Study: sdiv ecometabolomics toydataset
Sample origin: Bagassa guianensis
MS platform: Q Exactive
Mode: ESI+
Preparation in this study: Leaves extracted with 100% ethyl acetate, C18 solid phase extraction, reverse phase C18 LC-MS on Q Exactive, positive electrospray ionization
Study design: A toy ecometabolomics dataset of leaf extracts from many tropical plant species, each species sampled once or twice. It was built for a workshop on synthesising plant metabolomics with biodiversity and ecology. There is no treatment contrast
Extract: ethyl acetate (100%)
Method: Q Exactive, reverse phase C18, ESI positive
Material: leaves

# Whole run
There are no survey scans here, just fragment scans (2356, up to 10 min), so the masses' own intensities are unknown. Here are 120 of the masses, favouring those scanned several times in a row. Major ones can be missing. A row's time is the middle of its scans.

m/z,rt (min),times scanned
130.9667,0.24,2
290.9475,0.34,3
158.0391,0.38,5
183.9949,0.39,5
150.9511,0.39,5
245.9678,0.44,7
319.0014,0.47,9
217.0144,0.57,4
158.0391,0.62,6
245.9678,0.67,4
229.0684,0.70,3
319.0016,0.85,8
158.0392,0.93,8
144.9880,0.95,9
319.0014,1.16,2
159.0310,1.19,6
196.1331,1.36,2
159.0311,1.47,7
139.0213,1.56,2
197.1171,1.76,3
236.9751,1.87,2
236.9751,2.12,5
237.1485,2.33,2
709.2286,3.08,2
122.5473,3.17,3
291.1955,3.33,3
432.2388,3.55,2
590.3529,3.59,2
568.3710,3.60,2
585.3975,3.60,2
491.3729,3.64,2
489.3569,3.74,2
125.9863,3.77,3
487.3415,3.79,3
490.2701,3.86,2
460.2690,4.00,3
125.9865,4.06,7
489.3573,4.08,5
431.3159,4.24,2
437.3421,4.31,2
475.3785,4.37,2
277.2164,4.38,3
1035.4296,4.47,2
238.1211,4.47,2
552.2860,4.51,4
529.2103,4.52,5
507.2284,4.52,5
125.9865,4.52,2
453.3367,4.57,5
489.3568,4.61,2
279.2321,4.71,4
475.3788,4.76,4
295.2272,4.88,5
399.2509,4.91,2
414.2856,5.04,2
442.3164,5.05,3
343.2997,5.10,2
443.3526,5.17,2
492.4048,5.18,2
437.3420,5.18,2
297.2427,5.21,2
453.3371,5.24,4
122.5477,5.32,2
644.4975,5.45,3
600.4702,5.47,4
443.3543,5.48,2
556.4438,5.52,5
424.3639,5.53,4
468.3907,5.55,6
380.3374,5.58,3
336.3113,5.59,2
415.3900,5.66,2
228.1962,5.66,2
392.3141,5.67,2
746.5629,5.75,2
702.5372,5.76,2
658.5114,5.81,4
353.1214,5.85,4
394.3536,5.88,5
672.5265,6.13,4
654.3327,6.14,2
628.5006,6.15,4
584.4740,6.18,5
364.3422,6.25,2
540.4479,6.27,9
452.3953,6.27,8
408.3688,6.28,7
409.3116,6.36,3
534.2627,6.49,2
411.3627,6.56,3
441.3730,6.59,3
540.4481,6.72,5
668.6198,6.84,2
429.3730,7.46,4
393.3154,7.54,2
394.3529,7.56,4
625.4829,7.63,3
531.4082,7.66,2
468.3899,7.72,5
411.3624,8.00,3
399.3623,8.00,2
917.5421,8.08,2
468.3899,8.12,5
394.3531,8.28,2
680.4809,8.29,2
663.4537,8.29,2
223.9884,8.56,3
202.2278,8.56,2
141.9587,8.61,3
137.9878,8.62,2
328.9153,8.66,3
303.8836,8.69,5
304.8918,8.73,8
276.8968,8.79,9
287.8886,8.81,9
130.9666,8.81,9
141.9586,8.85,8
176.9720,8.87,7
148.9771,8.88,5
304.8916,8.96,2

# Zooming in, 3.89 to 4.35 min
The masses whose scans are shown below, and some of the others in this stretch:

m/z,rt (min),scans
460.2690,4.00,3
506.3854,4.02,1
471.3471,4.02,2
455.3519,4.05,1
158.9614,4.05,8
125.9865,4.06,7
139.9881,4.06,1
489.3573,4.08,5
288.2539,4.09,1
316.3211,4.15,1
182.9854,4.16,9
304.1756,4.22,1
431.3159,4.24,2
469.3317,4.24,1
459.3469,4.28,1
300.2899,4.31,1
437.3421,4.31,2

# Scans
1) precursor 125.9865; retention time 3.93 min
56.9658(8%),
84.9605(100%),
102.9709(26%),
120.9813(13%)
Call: Probably not a sample metabolite as such: calcium adduct ion, CaC3H4NO2+. Estimated probability 0.65.

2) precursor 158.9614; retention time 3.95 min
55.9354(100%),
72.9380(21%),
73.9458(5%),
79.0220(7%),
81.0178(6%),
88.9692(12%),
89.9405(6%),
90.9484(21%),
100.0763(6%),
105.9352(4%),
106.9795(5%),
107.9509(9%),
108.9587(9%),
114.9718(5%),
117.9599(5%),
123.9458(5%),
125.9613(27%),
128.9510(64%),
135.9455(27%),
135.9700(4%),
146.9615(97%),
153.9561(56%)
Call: Likely salt cluster ion. Estimated probability 0.80.

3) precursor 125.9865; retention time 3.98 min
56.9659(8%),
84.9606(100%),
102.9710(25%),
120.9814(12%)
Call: Probably not a sample metabolite as such: calcium adduct ion, CaC3H4NO2+. Estimated probability 0.65.

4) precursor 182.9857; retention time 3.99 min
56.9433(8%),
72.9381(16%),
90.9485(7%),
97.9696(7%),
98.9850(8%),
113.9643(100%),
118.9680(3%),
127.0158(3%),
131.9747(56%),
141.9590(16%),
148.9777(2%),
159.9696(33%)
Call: Likely inorganic or metal-containing ion. Estimated probability 0.80.

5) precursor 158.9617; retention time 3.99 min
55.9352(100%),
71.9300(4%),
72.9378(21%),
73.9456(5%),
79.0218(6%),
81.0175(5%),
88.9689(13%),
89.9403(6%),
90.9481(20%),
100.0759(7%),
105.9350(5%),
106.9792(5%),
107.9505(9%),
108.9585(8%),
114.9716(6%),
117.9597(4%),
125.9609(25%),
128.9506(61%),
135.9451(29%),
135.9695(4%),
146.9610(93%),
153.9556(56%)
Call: Likely salt cluster ion. Estimated probability 0.80.

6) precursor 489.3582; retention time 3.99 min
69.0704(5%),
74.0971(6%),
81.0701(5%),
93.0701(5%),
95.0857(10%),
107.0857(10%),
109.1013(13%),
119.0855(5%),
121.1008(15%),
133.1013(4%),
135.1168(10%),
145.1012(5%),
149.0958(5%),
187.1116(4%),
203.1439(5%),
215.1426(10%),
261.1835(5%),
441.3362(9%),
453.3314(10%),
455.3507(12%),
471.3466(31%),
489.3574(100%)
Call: Composition C30H49O5+; not identified further. Estimated probability 0.99.
Chance of each structure for C30H48O5 [M+H]+:
  Orthosphenic acid, CC1C23CCC4C(C)(CCC5(C)C6CC(C)(C(=O)O)CCC6(C)CCC45C)C2CC(O)C1(O)OC3 (0.24)
  CC12C=C3CC(=O)C4C(C)(C)C(O)C(O)CC4(C)C3CCC1C1(C)CCC(O)C(C)(CO)C1CC2 (0.04)
  not listed (0.72)
Assigned peaks:
  69.0704: C5H9+
  81.0701: C6H9+
  93.0701: C7H9+
  95.0857: C7H11+
  107.0857: C8H11+
  109.1013: C8H13+
  119.0855: C9H11+
  121.1008: C9H13+
  133.1013: C10H13+
  135.1168: C10H15+
  145.1012: C11H13+
  149.0958: C10H13O+
  187.1116: C13H15O+
  203.1439: C14H19O+
  441.3362: C29H45O3+ loss of CH4O2
  489.3574: precursor

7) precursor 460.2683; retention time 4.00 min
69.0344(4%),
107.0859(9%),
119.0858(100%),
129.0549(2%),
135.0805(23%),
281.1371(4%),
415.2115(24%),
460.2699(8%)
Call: Ion formula probably C26H38NO6+. This scan alone may not settle the call. Estimated probability 0.69.
Assigned peaks:
  107.0859: C8H11+
  119.0858: C9H11+
  135.0805: C9H11O+
  415.2115: C24H31O6+ loss of C2H7N
  460.2699: precursor

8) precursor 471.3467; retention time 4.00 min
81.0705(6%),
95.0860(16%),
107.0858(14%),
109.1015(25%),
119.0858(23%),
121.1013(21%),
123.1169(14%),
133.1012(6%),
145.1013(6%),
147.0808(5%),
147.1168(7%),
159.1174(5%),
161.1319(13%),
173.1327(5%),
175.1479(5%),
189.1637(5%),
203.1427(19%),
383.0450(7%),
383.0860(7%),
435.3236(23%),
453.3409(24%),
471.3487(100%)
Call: Composition C30H47O4+; not identified further. Estimated probability 1.00.
Assigned peaks:
  81.0705: C6H9+
  95.0860: C7H11+
  107.0858: C8H11+
  109.1015: C8H13+
  119.0858: C9H11+
  121.1013: C9H13+
  123.1169: C9H15+
  133.1012: C10H13+
  145.1013: C11H13+
  147.0808: C10H11O+
  147.1168: C11H15+
  159.1174: C12H15+
  173.1327: C13H17+
  175.1479: C13H19+
  189.1637: C14H21+
  471.3487: precursor

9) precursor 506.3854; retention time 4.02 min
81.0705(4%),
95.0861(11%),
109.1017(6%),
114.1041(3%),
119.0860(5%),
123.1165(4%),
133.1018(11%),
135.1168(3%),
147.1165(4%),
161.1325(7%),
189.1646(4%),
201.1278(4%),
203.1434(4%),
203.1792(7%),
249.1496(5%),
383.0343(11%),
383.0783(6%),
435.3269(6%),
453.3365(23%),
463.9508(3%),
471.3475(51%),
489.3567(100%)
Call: Ion formula probably C30H52NO5+.

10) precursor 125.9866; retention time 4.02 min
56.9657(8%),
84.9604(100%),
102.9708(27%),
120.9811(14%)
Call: Probably not a sample metabolite as such: calcium adduct ion, CaC3H4NO2+. Estimated probability 0.65.

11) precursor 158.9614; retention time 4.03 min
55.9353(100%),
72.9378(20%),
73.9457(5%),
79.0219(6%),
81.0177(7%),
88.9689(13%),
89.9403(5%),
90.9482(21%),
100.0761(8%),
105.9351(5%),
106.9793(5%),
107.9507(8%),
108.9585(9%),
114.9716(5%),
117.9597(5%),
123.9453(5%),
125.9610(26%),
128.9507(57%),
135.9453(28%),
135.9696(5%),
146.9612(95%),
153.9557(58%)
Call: Likely salt cluster ion. Estimated probability 0.80.

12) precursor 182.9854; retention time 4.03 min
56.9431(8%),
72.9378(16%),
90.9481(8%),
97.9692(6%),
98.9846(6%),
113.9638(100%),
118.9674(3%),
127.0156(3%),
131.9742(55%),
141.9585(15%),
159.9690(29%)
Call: Likely inorganic or metal-containing ion. Estimated probability 0.80.

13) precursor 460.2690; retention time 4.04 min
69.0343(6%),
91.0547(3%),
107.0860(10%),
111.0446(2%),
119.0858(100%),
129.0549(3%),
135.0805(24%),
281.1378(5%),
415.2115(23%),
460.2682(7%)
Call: Ion formula probably C26H38NO6+. This scan alone may not settle the call. Estimated probability 0.77.
Assigned peaks:
  69.0343: C4H5O+
  107.0860: C8H11+
  119.0858: C9H11+
  135.0805: C9H11O+
  415.2115: C24H31O6+ loss of C2H7N
  460.2682: precursor

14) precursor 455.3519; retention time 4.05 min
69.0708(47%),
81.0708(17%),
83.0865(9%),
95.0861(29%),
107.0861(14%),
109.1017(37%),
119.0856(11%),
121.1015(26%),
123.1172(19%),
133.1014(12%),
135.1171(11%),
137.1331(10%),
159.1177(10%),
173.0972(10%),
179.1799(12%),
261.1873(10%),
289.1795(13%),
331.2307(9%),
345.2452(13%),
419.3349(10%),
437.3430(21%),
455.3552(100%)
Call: Composition C30H47O3+; not identified further. Estimated probability 1.00.
Assigned peaks:
  69.0708: C5H9+
  81.0708: C6H9+
  83.0865: C6H11+
  95.0861: C7H11+
  107.0861: C8H11+
  109.1017: C8H13+
  119.0856: C9H11+
  121.1015: C9H13+
  123.1172: C9H15+
  133.1014: C10H13+
  135.1171: C10H15+
  137.1331: C10H17+
  159.1177: C12H15+
  173.0972: C12H13O+
  179.1799: C13H23+
  345.2452: C22H33O3+
  437.3430: C30H45O2+ loss of H2O
  455.3552: precursor

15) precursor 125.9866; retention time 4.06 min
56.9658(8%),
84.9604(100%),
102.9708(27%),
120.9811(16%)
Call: Probably not a sample metabolite as such: calcium adduct ion, CaC3H4NO2+. Estimated probability 0.65.

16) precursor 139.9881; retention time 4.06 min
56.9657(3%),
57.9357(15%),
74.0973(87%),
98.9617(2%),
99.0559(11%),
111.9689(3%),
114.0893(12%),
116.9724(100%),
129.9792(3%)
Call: Likely inorganic or metal-containing ion. This scan alone may not settle the call. Estimated probability 0.78.

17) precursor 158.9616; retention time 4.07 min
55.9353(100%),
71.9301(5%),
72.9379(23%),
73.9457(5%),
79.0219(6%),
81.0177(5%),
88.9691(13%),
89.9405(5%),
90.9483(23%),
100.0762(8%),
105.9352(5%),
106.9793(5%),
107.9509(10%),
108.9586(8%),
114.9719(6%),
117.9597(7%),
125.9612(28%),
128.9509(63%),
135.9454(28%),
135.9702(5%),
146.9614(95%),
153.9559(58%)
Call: Likely salt cluster ion. Estimated probability 0.80.

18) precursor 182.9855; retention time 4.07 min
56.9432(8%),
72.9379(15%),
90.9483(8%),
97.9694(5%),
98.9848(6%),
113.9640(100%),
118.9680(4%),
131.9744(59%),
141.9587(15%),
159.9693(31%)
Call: Likely inorganic or metal-containing ion. Estimated probability 0.80.

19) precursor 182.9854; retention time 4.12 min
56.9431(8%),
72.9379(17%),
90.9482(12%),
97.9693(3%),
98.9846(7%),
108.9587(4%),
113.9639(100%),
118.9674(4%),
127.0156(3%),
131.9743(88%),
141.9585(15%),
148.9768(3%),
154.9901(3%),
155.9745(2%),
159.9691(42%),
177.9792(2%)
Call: Likely inorganic or metal-containing ion. Estimated probability 0.80.

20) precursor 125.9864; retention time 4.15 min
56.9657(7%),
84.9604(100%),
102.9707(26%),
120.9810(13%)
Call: Probably not a sample metabolite as such: calcium adduct ion, CaC3H4NO2+. Estimated probability 0.65.

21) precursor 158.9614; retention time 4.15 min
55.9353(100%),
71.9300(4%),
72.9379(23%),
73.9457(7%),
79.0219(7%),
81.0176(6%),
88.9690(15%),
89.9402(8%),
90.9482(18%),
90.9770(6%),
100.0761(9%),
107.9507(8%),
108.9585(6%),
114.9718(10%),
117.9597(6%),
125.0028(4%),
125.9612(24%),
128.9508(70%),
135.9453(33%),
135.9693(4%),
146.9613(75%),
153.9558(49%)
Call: Likely salt cluster ion. Estimated probability 0.80.

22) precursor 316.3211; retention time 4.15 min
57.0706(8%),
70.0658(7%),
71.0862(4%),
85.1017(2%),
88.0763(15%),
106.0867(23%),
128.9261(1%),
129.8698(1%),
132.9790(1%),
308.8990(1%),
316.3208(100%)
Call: Composition C19H42NO2+; not identified further. Estimated probability 1.00.
Assigned peaks:
  57.0706: C4H9+
  71.0862: C5H11+
  85.1017: C6H13+
  316.3208: precursor

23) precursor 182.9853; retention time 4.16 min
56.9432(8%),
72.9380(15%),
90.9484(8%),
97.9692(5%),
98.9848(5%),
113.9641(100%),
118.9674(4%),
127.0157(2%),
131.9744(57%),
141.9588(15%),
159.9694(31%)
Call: Likely inorganic or metal-containing ion. Estimated probability 0.80.

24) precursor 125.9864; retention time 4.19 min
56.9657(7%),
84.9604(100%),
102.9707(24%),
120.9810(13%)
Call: Probably not a sample metabolite as such: calcium adduct ion, CaC3H4NO2+. Estimated probability 0.65.

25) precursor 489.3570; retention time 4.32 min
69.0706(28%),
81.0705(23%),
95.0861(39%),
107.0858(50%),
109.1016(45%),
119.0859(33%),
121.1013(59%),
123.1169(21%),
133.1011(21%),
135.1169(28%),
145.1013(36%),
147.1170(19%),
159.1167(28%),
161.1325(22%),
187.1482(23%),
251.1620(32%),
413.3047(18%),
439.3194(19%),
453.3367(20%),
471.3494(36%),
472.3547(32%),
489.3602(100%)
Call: Composition C30H49O5+; not identified further. Estimated probability 1.00. Likely class: Prenol lipids.
Assigned peaks:
  69.0706: C5H9+
  81.0705: C6H9+
  95.0861: C7H11+
  107.0858: C8H11+
  109.1016: C8H13+
  119.0859: C9H11+
  121.1013: C9H13+
  123.1169: C9H15+
  133.1011: C10H13+
  135.1169: C10H15+
  145.1013: C11H13+
  147.1170: C11H15+
  159.1167: C12H15+
  161.1325: C12H17+
  187.1482: C14H19+
  453.3367: C30H45O3+ loss of 2 H2O
  471.3494: C30H47O4+ loss of H2O
  472.3547: C30H48O4+•
  489.3602: precursor

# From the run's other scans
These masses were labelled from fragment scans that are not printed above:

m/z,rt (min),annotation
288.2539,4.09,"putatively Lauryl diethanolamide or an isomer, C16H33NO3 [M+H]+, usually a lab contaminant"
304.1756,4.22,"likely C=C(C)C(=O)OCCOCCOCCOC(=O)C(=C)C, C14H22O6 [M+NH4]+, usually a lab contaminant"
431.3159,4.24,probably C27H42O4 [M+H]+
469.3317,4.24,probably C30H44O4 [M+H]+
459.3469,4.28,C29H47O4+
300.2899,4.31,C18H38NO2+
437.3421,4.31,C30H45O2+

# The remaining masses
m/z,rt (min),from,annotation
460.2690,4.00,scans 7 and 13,tentatively C26H38NO6+
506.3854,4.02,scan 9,tentatively C30H52NO5+
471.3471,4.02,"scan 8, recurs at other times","C30H47O4+ (perhaps background, or a peak's tail)"
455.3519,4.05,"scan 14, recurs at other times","C30H47O3+ (perhaps background, or a peak's tail)"
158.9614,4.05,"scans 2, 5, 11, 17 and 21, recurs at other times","probably a salt cluster ion (perhaps background, or a peak's tail)"
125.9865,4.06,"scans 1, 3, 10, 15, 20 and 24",probably a calcium adduct ion
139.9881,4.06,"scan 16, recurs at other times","probably an inorganic or metal-containing ion (perhaps background, or a peak's tail)"
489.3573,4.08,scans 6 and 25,C30H49O5+
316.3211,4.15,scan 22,C19H42NO2+
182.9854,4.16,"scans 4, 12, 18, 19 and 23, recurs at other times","probably an inorganic or metal-containing ion (perhaps background, or a peak's tail)"